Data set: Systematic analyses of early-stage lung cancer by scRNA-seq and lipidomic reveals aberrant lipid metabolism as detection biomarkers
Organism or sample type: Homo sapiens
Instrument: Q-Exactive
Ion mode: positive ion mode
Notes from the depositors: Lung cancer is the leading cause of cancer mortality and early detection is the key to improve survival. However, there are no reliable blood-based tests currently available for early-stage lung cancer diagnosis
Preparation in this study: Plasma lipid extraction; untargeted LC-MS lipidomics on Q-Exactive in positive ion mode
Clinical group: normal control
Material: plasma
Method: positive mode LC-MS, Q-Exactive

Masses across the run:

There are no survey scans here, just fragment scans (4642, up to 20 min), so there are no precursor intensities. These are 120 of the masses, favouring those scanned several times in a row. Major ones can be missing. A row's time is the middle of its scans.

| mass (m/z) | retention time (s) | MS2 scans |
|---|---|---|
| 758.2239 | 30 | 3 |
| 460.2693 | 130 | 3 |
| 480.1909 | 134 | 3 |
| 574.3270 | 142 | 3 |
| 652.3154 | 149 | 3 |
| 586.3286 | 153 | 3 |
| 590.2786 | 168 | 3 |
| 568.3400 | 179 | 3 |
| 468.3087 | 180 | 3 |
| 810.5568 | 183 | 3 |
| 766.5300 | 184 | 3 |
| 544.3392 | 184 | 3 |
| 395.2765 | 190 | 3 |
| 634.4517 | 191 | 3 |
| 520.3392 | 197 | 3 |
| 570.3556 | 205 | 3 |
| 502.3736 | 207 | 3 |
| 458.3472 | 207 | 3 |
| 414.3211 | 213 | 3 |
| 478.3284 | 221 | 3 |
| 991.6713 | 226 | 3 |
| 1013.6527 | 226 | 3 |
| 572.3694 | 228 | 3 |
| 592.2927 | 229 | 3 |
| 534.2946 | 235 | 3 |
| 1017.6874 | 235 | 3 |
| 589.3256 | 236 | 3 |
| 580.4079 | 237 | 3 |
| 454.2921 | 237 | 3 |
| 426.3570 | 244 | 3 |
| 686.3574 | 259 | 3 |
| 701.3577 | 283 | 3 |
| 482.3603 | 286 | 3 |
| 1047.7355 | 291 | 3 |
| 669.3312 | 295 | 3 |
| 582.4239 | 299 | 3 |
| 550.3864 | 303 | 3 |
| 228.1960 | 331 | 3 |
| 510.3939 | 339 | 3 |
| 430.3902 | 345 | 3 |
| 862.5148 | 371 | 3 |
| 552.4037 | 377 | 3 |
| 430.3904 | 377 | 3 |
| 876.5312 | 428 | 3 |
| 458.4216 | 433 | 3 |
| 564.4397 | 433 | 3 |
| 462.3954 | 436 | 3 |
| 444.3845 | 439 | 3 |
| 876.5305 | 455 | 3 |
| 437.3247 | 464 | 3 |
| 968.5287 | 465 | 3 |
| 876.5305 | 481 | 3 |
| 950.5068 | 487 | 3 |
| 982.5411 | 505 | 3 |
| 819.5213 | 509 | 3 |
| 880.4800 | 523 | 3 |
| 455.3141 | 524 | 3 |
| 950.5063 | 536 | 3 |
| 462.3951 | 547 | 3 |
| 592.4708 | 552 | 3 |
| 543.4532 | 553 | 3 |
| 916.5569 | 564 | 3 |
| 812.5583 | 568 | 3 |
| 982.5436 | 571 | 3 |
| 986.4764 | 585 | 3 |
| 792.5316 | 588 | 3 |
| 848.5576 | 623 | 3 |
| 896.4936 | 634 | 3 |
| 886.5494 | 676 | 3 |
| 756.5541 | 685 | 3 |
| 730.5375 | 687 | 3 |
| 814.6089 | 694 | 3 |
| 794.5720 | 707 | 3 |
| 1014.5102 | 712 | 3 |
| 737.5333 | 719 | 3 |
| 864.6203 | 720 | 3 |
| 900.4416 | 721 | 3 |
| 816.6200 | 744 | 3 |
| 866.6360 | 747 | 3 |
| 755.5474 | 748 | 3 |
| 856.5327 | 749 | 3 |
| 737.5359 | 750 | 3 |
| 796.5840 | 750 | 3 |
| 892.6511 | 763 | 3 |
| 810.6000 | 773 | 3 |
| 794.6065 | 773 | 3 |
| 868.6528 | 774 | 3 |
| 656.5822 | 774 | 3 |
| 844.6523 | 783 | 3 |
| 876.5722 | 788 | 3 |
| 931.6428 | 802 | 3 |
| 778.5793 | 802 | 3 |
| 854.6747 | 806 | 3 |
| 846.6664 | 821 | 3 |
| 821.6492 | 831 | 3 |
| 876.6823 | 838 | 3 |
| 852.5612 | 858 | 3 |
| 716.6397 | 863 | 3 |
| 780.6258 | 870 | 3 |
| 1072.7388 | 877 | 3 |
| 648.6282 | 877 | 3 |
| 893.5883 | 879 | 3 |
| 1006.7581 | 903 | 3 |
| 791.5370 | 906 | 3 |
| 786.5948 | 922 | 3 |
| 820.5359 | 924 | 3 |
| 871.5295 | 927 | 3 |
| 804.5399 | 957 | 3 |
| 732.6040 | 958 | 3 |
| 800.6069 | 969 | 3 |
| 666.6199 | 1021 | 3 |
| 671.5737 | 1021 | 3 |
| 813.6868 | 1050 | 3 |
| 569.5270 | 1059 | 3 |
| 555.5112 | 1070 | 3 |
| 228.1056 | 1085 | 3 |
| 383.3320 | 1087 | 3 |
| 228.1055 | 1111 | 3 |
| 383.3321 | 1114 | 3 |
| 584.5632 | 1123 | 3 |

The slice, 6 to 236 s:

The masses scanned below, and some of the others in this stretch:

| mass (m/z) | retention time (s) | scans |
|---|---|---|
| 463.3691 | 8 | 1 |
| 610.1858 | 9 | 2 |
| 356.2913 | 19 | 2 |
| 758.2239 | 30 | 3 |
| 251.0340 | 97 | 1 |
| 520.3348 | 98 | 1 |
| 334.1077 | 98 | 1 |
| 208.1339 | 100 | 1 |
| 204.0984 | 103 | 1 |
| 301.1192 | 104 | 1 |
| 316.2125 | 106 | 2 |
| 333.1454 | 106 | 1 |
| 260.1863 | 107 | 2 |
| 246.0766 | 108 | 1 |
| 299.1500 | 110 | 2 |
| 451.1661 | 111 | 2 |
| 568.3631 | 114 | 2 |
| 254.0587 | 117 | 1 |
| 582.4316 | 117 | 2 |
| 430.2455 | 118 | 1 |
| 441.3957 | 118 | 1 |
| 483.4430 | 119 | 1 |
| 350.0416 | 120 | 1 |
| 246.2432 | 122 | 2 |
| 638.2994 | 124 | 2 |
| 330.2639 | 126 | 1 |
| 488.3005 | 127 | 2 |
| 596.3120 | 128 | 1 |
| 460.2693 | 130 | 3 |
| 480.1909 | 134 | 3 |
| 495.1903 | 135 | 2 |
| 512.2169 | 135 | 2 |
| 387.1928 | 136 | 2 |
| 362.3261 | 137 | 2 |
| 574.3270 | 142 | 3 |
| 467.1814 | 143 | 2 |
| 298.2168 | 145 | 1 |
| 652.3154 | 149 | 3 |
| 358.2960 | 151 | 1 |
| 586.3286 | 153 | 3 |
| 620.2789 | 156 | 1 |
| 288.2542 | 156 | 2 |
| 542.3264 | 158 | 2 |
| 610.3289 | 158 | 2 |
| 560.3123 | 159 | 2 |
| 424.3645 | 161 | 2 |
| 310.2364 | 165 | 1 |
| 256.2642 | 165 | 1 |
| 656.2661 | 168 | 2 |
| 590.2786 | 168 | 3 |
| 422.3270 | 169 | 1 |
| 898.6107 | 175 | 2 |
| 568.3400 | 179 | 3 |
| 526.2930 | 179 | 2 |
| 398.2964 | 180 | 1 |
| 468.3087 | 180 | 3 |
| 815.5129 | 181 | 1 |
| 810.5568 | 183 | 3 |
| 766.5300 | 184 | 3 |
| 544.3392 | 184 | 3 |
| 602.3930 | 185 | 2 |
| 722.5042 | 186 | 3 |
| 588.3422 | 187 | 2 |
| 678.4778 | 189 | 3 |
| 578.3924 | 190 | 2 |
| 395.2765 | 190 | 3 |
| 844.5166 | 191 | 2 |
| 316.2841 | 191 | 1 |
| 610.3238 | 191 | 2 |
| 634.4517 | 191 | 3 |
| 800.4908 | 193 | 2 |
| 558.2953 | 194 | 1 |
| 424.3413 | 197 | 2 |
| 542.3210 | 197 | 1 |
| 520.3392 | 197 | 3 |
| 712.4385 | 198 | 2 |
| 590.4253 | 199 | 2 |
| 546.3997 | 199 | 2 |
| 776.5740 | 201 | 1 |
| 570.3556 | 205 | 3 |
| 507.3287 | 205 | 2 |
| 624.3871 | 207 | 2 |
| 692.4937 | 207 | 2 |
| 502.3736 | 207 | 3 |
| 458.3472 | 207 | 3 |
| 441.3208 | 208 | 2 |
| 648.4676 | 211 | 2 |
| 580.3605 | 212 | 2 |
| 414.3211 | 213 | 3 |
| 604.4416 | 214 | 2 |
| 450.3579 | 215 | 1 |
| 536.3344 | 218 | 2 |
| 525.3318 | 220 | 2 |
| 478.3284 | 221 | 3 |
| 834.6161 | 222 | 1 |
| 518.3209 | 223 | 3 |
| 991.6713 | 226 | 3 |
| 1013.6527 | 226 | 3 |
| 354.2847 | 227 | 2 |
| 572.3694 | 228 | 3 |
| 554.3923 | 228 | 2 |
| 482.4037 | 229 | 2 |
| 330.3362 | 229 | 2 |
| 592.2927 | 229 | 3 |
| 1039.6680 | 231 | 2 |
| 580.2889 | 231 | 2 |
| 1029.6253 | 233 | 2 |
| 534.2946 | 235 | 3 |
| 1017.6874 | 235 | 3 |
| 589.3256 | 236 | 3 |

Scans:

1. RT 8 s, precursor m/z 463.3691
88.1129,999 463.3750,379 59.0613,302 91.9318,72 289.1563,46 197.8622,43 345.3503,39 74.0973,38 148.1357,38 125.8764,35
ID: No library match. Tentative formulas, best first: C31H47N2O+, score 0.79. Top candidate: [M+H]+ of C31H46N2O. Assuming C31H47N2O+: fragments: 88.1129 C5H14N+, 59.0613 C2H7N2+.

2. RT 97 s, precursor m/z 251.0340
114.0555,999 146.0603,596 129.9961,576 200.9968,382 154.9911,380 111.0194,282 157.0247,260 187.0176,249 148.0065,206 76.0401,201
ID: C7H11N2O6S+; most likely C7H10N2O6S as [M+H]+. No structure assigned. Likely class: Carboxylic acids and derivatives.
Peaks: 76.0401: C2H6NO2+; 111.0194: C4H3N2O2+; 114.0555: C5H8NO2+; 129.9961: C4H4NO2S+; 148.0065: C4H6NO3S+; 154.9911: C5H3N2O2S+; 157.0247: C5H5N2O4+ loss of C2H6O2S; 187.0176: C6H7N2O3S+ loss of CH2O2 + H2O; 200.9968: C6H5N2O4S+

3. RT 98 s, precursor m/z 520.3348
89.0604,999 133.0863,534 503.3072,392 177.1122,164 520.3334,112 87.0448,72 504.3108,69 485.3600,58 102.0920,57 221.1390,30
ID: Composition C22H50NO12+; not identified further.
Peaks: 87.0448: C4H7O2+; 89.0604: C4H9O2+; 133.0863: C6H13O3+; 177.1122: C8H17O4+; 503.3072: C22H47O12+ loss of NH3; 520.3334: precursor

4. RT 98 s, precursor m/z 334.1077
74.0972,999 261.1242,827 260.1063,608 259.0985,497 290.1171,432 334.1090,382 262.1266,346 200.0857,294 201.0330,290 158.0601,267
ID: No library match. Formula: undetermined. Fragments with one fitting formula: 74.0972 C4H12N+.

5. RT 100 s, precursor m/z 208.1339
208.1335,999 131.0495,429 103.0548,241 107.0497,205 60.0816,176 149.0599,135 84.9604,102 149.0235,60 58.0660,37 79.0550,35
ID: Composition C12H18NO2+; not identified further.
Peaks: 58.0660: C3H8N+; 60.0816: C3H10N+; 79.0550: C6H7+; 103.0548: C8H7+; 107.0497: C7H7O+; 131.0495: C9H7O+; 149.0599: C9H9O2+ loss of C3H9N; 208.1335: precursor

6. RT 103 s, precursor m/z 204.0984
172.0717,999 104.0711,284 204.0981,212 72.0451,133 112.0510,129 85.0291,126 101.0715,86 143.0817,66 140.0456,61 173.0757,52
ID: Composition C7H14N3O4+; not identified further. Likely class: Carboxylic acids and derivatives.
Peaks: 72.0451: C3H6NO+; 85.0291: C4H5O2+; 101.0715: C4H9N2O+; 104.0711: C4H10NO2+; 112.0510: C4H6N3O+ loss of C3H8O3; 140.0456: C5H6N3O2+; 143.0817: C6H11N2O2+ loss of CH3NO2; 172.0717: C6H10N3O3+ loss of CH4O; 204.0981: precursor

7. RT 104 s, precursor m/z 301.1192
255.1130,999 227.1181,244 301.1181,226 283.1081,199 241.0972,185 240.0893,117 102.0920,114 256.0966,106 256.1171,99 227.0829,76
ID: Composition C16H17N2O4+; not identified further.
Peaks: 227.0829: C13H11N2O2+ loss of C3H6O2; 227.1181: C14H15N2O+ loss of C2H2O3; 241.0972: C14H13N2O2+ loss of C2H4O2; 255.1130: C15H15N2O2+ loss of CH2O2; 256.0966: C15H14NO3+ loss of CH3NO; 283.1081: C16H15N2O3+ loss of H2O; 301.1181: precursor

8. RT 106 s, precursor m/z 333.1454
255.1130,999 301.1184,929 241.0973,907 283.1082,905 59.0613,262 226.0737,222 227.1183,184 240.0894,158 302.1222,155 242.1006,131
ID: C17H21N2O5+; most likely C17H20N2O5 as [M+H]+. No structure assigned.
Peaks: 59.0613: C2H7N2+; 226.0737: C10H12NO5+; 227.1183: C14H15N2O+; 240.0894: C11H14NO5+ loss of C6H7N; 241.0973: C14H13N2O2+ loss of C3H8O3; 255.1130: C15H15N2O2+ loss of C2H6O3; 283.1082: C16H15N2O3+; 301.1184: C16H17N2O4+ loss of CH4O

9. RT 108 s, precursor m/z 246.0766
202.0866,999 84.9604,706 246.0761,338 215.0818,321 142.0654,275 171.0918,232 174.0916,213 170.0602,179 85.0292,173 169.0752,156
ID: Ion formula probably C13H12NO4+.
Peaks: 85.0292: C4H5O2+; 142.0654: C10H8N+; 170.0602: C11H8NO+ loss of C2H4O3; 174.0916: C11H12NO+ loss of C2O3; 202.0866: C12H12NO2+ loss of CO2; 246.0761: precursor

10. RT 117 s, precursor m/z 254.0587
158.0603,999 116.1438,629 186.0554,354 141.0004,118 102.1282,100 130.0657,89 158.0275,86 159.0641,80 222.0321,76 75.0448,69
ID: Ion formula probably C12H13ClNO3+.
Peaks: 75.0448: C3H7O2+; 130.0657: C9H8N+; 158.0603: C10H8NO+ loss of C2H5ClO2; 186.0554: C11H8NO2+; 222.0321: C11H9ClNO2+ loss of CH4O

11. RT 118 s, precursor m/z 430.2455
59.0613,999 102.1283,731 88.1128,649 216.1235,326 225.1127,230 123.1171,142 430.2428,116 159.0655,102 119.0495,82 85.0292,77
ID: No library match. Formula: undetermined. Fragments with one fitting formula: 102.1283 C6H16N+, 88.1128 C5H14N+, 85.0292 C4H5O2+, 59.0613 C2H7N2+.

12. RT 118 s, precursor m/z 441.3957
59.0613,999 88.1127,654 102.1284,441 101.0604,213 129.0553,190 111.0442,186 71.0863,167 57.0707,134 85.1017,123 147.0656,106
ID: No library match. Tentative formulas, best first: C28H49N4+, score 0.10. Fragments with one fitting formula: 102.1284 C6H16N+, 88.1127 C5H14N+, 85.1017 C6H13+, 71.0863 C5H11+, 59.0613 C2H7N2+, 57.0707 C4H9+.

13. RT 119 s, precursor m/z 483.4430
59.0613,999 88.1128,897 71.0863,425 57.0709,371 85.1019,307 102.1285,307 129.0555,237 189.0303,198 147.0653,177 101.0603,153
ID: Composition C30H59O4+; not identified further. This scan alone may not settle the call. Much of the strong signal is not assigned to this ion.

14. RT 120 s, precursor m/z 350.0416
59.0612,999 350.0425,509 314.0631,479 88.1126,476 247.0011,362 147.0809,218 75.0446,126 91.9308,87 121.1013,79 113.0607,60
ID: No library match. Formula: undetermined. Fragments with one fitting formula: 88.1126 C5H14N+, 75.0446 C3H7O2+, 59.0612 C2H7N2+.

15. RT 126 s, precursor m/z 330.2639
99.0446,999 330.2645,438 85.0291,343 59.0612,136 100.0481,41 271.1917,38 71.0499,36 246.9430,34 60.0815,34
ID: Level 3: related to CAR 10:0, with +CH2 (+14.0157 Da). Ion C18H36NO4+, neutral C18H35NO4. The link is tentative.
Peaks: 60.0815: C3H10N+; 71.0499: C4H7O+; 85.0291: C4H5O2+; 99.0446: C5H7O2+; 330.2645: precursor

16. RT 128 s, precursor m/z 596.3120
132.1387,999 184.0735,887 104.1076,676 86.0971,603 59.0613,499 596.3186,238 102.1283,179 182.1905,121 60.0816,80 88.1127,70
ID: Ion formula probably C26H53ClNNaO8P+. Another ion of the same compound would help confirm this.
Peaks: 60.0816: C3H10N+; 86.0971: C5H12N+; 88.1127: C5H14N+; 102.1283: C6H16N+; 104.1076: C5H14NO+; 132.1387: C7H18NO+; 182.1905: C12H24N+; 596.3186: precursor

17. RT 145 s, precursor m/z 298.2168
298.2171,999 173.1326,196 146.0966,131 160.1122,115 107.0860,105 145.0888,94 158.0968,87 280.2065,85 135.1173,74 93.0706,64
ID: Composition C20H28NO+; not identified further.
Peaks: 93.0706: C7H9+; 107.0860: C8H11+; 135.1173: C10H15+; 146.0966: C10H12N+; 158.0968: C11H12N+; 160.1122: C11H14N+; 173.1326: C13H17+; 280.2065: C20H26N+ loss of H2O; 298.2171: precursor

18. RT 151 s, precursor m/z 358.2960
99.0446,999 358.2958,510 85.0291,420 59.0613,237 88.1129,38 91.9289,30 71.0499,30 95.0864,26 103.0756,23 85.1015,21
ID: Composition C20H40NO4+; not identified further.
Peaks: 85.0291: C4H5O2+; 99.0446: C5H7O2+; 358.2958: precursor

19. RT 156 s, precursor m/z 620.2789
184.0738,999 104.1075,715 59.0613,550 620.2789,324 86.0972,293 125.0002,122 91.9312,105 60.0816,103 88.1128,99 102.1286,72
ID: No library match. Formula: undetermined. Fragments with one fitting formula: 104.1075 C5H14NO+, 102.1286 C6H16N+, 88.1128 C5H14N+, 86.0972 C5H12N+, 60.0816 C3H10N+, 59.0613 C2H7N2+.

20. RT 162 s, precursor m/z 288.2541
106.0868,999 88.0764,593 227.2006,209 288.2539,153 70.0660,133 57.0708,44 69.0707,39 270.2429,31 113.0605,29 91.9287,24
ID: Neutral formula C16H33NO3 ([M+H]+); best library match Lauryl diethanolamide, SMILES CCCCCCCCCCCC(=O)N(CCO)CCO. Chain isomers are possible.
Peaks: 57.0708: C4H9+; 70.0660: C4H8N+; 88.0764: C4H10NO+; 106.0868: C4H12NO2+; 227.2006: C14H27O2+ loss of C2H7NO; 270.2429: C16H32NO2+ loss of H2O; 288.2539: precursor

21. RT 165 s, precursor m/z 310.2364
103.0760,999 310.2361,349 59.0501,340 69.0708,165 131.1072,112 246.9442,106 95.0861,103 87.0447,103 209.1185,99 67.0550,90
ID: [M+Na]+ of C16H33NO3: Lauryl diethanolamide, CCCCCCCCCCCC(=O)N(CCO)CCO, or an isomer much like it. Another ion of the same compound would help confirm this.
Peaks: 59.0501: C3H7O+; 67.0550: C5H7+; 69.0708: C5H9+; 87.0447: C4H7O2+; 95.0861: C7H11+; 103.0760: C5H11O2+; 131.1072: C7H15O2+; 310.2361: precursor

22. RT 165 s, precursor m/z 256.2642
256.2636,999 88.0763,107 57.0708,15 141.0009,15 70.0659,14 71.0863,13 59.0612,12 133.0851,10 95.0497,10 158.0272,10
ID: C16H34NO+; most likely C16H33NO as [M+H]+. No structure assigned.
Peaks: 57.0708: C4H9+; 70.0659: C4H8N+; 71.0863: C5H11+; 88.0763: C4H10NO+; 256.2636: precursor

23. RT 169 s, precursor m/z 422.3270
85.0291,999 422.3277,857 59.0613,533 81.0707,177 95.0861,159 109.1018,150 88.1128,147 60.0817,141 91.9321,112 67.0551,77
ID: Composition C25H44NO4+; not identified further.
Peaks: 60.0817: C3H10N+; 67.0551: C5H7+; 81.0707: C6H9+; 85.0291: C4H5O2+; 88.1128: C5H14N+; 95.0861: C7H11+; 109.1018: C8H13+; 422.3277: precursor

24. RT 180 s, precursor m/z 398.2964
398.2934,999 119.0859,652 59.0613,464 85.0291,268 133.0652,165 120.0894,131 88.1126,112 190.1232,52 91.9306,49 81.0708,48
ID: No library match. Formula: undetermined. Fragments with one fitting formula: 88.1126 C5H14N+, 85.0291 C4H5O2+, 81.0708 C6H9+, 59.0613 C2H7N2+.

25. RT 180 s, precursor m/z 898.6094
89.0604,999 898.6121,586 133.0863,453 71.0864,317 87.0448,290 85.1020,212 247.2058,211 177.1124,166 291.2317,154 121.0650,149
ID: [M+NH4]+ of C45H84O16; a weak lead is CCCCCCCCCc1ccc(OCCOCCOCCOCCOCCOCCOCCOCCOCCOCCOCCOCCOCCOCCOCCO)cc1 or something close to it.
Possible structures for C45H84O16 [M+NH4]+ (probability): CCCCCCCCCc1ccc(OCCOCCOCCOCCOCCOCCOCCOCCOCCOCCOCCOCCOCCOCCOCCO)cc1: 39%; CCC(C)CCC(CC)c1ccc(OCCOCCOCCOCCOCCOCCOCCOCCOCCOCCOCCOCCOCCOCCOCCO)cc1: 4%; none of these: 57%
Peaks: 71.0864: C5H11+; 85.1020: C6H13+; 87.0448: C4H7O2+; 89.0604: C4H9O2+; 121.0650: C8H9O+; 133.0863: C6H13O3+; 177.1124: C8H17O4+; 247.2058: C17H27O+; 291.2317: C19H31O2+; 898.6121: precursor

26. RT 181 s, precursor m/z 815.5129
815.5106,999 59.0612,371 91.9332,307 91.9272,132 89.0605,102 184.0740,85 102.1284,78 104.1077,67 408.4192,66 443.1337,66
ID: Composition C41H76NaO14+; not identified further. Another ion of the same compound would help confirm this.

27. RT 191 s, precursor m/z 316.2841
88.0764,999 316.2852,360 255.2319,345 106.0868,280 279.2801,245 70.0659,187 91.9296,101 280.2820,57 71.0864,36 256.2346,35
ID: [M+H]+ of C18H37NO3; a weak lead is N,N-bis(2-hydroxyethyl)tetradecanamide, CCCCCCCCCCCCCC(=O)N(CCO)CCO or something close to it.
Peaks: 70.0659: C4H8N+; 88.0764: C4H10NO+; 106.0868: C4H12NO2+; 255.2319: C16H31O2+ loss of C2H7NO; 316.2852: precursor

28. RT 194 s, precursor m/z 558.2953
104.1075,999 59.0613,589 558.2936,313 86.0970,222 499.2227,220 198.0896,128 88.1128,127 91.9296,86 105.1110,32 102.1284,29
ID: Composition C26H50KNO7P+; not identified further. Another ion of the same compound would help confirm this.
Peaks: 86.0970: C5H12N+; 88.1128: C5H14N+; 104.1075: C5H14NO+; 499.2227: C23H41KO7P+ loss of C3H9N; 558.2936: precursor

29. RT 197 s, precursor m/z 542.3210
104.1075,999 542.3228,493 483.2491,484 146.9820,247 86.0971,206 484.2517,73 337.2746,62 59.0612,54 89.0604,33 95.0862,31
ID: Composition C26H50NNaO7P+; not identified further.
Peaks: 86.0971: C5H12N+; 104.1075: C5H14NO+; 146.9820: C2H5NaO4P+; 483.2491: C23H41NaO7P+ loss of C3H9N; 542.3228: precursor

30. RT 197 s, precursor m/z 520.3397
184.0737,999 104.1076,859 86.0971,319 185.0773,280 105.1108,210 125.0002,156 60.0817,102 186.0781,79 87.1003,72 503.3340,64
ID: [M+H]+ of LPC 18:2, C26H50NO7P (rule-based lipid annotation).
Peaks: 60.0817: C3H10N+; 86.0971: C5H12N+; 104.1076: C5H14NO+; 125.0002: C2H6O4P+; 184.0737: C5H15NO4P+

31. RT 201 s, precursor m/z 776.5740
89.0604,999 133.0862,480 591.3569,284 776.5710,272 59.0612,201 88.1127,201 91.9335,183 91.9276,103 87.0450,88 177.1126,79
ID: Ion formula probably C38H82NO14+.
Peaks: 87.0450: C4H7O2+; 89.0604: C4H9O2+; 133.0862: C6H13O3+; 177.1126: C8H17O4+; 591.3569: C26H55O14+; 776.5710: precursor

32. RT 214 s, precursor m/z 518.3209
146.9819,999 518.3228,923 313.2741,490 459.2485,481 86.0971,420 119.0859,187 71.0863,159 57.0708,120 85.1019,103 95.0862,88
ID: Composition C24H50NNaO7P+; not identified further.
Peaks: 57.0708: C4H9+; 71.0863: C5H11+; 85.1019: C6H13+; 86.0971: C5H12N+; 95.0862: C7H11+; 119.0859: C9H11+; 146.9819: C2H5NaO4P+; 313.2741: C19H37O3+; 459.2485: C21H41NaO7P+ loss of C3H9N; 518.3228: precursor

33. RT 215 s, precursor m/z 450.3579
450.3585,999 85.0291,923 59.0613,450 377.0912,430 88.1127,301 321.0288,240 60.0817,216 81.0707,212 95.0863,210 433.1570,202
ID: Composition C27H48NO4+; not identified further. Likely class: Fatty Acyls.
Peaks: 60.0817: C3H10N+; 81.0707: C6H9+; 85.0291: C4H5O2+; 88.1127: C5H14N+; 95.0863: C7H11+; 450.3585: precursor

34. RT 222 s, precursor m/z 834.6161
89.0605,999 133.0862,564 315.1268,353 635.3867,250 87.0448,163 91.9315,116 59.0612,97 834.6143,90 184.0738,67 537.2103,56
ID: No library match. Formula: undetermined. Fragments with one fitting formula: 89.0605 C4H9O2+, 87.0448 C4H7O2+, 59.0612 C2H7N2+.

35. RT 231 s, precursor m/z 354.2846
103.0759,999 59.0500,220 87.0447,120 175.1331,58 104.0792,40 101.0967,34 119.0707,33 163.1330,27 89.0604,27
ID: C17H40NO6+; most likely C17H36O6 as [M+NH4]+. No structure assigned. Likely class: Organooxygen compounds.
Possible structures for C17H36O6 [M+NH4]+ (probability): CCCCOCCOCCOCOCCOCCOCCCC: 42%; none of these: 58%
Peaks: 59.0500: C3H7O+; 87.0447: C4H7O2+; 103.0759: C5H11O2+; 175.1331: C9H19O3+

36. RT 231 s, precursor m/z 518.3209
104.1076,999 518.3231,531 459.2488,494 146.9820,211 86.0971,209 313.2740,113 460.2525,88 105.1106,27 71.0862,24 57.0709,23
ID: Lipid LPC 16:0 (C24H50NO7P, [M+Na]+), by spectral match.
Peaks: 57.0709: C4H9+; 71.0862: C5H11+; 86.0971: C5H12N+; 104.1076: C5H14NO+; 146.9820: C2H5NaO4P+; 313.2740: C19H37O3+; 459.2488: C21H41NaO7P+ loss of C3H9N; 518.3231: precursor

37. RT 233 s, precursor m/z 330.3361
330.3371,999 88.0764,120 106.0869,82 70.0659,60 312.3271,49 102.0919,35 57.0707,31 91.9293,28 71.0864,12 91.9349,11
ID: Composition C20H44NO2+; not identified further.
Peaks: 57.0707: C4H9+; 71.0864: C5H11+; 312.3271: C20H42NO+ loss of H2O; 330.3371: precursor

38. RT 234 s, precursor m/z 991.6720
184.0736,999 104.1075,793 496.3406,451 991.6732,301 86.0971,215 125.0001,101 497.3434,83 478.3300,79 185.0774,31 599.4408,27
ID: Composition C48H101N2O14P2+; not identified further.
Peaks: 86.0971: C5H12N+; 104.1075: C5H14NO+; 184.0736: C5H15NO4P+; 991.6732: precursor

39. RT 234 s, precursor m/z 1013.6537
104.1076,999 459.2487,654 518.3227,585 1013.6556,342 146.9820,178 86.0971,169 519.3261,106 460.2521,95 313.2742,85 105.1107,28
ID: Composition C48H100N2NaO14P2+; not identified further.
Peaks: 86.0971: C5H12N+; 104.1076: C5H14NO+; 1013.6556: precursor

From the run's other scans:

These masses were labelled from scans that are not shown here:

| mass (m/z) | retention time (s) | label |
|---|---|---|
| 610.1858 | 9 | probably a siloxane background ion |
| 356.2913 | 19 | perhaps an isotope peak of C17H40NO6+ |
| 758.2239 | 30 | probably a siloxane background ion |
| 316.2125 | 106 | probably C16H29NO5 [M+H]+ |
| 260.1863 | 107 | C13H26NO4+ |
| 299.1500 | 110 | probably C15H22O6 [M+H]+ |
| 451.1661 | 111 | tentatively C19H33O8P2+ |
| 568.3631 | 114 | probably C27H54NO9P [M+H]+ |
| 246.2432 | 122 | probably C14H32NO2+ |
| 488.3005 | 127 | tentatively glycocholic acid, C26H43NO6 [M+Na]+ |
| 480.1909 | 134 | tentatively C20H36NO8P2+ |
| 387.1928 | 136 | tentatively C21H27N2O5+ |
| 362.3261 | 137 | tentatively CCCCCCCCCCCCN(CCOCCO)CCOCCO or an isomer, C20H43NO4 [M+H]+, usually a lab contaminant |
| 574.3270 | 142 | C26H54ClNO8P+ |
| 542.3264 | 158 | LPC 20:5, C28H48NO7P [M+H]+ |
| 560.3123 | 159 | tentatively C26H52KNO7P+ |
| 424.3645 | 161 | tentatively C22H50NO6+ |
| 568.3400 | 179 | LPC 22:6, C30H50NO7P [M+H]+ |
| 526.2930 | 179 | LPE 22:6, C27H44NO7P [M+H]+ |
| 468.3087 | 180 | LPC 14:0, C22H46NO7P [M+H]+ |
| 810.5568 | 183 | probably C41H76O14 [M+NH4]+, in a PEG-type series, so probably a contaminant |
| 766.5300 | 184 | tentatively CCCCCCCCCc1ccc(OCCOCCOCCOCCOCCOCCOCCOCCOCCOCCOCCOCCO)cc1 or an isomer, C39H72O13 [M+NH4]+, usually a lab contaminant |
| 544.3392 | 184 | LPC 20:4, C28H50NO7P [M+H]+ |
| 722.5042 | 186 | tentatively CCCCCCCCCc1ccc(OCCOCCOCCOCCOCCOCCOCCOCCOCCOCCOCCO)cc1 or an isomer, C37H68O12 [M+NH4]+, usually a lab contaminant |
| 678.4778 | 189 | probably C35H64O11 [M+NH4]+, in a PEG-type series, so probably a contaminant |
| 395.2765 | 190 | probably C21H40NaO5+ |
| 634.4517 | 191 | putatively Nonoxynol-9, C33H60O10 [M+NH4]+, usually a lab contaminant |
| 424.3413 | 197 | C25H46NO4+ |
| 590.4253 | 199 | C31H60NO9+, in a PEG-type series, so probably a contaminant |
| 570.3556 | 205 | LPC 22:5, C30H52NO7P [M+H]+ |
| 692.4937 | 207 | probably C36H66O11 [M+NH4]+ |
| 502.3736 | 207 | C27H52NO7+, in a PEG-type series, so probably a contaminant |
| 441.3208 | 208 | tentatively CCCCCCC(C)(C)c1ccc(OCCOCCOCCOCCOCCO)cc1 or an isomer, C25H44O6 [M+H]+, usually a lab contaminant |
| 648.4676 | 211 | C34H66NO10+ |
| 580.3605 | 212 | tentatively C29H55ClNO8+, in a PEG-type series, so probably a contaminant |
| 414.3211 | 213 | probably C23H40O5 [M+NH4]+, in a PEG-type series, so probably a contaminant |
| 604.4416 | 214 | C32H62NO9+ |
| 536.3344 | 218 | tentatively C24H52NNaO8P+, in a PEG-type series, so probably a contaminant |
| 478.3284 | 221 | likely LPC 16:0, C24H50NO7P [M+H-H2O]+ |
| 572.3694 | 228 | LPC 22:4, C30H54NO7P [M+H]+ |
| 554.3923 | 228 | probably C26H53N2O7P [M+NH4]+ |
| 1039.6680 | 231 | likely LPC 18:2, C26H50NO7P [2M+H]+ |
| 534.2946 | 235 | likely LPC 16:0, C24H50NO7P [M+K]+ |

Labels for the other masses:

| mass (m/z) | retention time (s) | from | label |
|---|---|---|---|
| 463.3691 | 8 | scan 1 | unknown |
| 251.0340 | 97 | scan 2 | probably C7H10N2O6S [M+H]+ |
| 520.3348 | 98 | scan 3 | C22H50NO12+ |
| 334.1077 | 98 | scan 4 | unknown |
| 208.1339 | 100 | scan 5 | C12H18NO2+ |
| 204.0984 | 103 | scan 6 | C7H14N3O4+ |
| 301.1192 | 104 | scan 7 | C16H17N2O4+ |
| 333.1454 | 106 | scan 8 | probably C17H20N2O5 [M+H]+ |
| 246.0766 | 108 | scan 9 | tentatively C13H12NO4+ |
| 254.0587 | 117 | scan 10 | tentatively C12H13ClNO3+ |
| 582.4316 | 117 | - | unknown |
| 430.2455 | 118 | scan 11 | unknown |
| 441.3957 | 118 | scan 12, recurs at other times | unknown (perhaps background, or a peak's tail) |
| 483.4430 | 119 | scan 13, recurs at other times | probably C30H59O4+ (the spectrum may be mixed) (perhaps background, or a peak's tail) |
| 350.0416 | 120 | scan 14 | unknown |
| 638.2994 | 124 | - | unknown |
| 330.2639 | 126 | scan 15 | C18H36NO4+ |
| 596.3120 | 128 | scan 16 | tentatively C26H53ClNNaO8P+ |
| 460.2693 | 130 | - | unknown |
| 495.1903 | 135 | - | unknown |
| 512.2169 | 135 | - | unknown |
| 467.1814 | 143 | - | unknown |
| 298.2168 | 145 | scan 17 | C20H28NO+ |
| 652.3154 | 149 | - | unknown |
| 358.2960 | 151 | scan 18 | C20H40NO4+ |
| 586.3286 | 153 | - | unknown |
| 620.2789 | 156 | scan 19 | unknown |
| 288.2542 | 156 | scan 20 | putatively Lauryl diethanolamide or an isomer, C16H33NO3 [M+H]+, usually a lab contaminant |
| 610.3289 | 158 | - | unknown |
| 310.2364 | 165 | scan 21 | likely Lauryl diethanolamide or an isomer, C16H33NO3 [M+Na]+, usually a lab contaminant |
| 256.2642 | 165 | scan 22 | probably C16H33NO [M+H]+ |
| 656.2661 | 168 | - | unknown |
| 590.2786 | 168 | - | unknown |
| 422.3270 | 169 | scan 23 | C25H44NO4+ |
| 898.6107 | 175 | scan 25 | tentatively CCCCCCCCCc1ccc(OCCOCCOCCOCCOCCOCCOCCOCCOCCOCCOCCOCCOCCOCCOCCO)cc1 or an isomer, C45H84O16 [M+NH4]+, usually a lab contaminant |
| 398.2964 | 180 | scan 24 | unknown |
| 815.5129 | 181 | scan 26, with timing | probably [M+Na]+ of the molecule that gives 810.5568 (C41H76O14), in a PEG-type series, so probably a contaminant |
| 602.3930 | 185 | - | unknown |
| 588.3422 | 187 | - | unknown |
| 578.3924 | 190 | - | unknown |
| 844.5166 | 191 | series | probably an ethoxylated polymer, in a series with steps of C2H4O |
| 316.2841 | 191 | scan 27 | tentatively N,N-bis(2-hydroxyethyl)tetradecanamide or an isomer, C18H37NO3 [M+H]+, usually a lab contaminant |
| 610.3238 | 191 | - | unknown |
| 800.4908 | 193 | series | probably an ethoxylated polymer, in a series with steps of C2H4O |
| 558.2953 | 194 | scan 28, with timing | probably [M+K]+ of the molecule that gives 520.3392 (LPC 18:2) |
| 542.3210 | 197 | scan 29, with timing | probably [M+Na]+ of the molecule that gives 520.3392 (LPC 18:2) |
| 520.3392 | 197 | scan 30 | LPC 18:2, C26H50NO7P [M+H]+ |
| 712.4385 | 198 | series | probably an ethoxylated polymer, in a series with steps of C2H4O |
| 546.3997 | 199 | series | probably an ethoxylated polymer, in a series with steps of C2H4O |
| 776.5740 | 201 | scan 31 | tentatively C38H82NO14+ |
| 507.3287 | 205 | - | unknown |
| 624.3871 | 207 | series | probably an ethoxylated polymer, in a series with steps of C2H4O |
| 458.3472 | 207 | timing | probably [M+NH4]+ of the molecule that gives 441.3208 (tentatively CCCCCCC(C)(C)c1ccc(OCCOCCOCCOCCOCCO)cc1 or an isomer), usually a lab contaminant |
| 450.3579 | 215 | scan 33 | C27H48NO4+ |
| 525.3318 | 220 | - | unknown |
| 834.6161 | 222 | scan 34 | unknown |
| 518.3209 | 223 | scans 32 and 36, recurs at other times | putatively LPC 16:0, C24H50NO7P [M+Na]+ (perhaps background, or a peak's tail) |
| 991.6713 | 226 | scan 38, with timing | probably [2M+H]+ of the molecule that gives 478.3284 (likely LPC 16:0) |
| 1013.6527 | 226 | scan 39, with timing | probably [2M+Na]+ of the molecule that gives 478.3284 (likely LPC 16:0) |
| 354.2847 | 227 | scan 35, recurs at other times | probably C17H36O6 [M+NH4]+ (perhaps background, or a peak's tail) |
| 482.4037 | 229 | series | probably an ethoxylated polymer, in a series with steps of C2H4O |
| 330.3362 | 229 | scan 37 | C20H44NO2+ |
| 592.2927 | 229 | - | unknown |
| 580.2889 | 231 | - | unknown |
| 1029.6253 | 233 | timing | probably [2M+K]+ of the molecule that gives 534.2946 (likely LPC 16:0) |
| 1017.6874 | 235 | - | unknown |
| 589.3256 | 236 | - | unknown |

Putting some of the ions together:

- At 183 s, 2 masses probably come from one molecule, C41H76O14, in a PEG-type series, so probably a contaminant: 810.5568 [M+NH4]+ and 815.5129 [M+Na]+.
- At 197 s, 3 masses probably come from one molecule, LPC 18:2 (C26H50NO7P): 520.3392 [M+H]+, 542.3210 [M+Na]+ and 558.2953 [M+K]+.
- At 208 s, 2 masses probably come from one molecule, tentatively CCCCCCC(C)(C)c1ccc(OCCOCCOCCOCCOCCO)cc1 or an isomer (C25H44O6), usually a lab contaminant: 441.3208 [M+H]+ and 458.3472 [M+NH4]+.
- At 221 s, 3 masses probably come from one molecule, likely LPC 16:0 (C24H50NO7P): 478.3284 [M+H-H2O]+, 991.6713 [2M+H]+ and 1013.6527 [2M+Na]+.
- At 235 s, 2 masses probably come from one molecule, likely LPC 16:0 (C24H50NO7P): 534.2946 [M+K]+ and 1029.6253 [2M+K]+.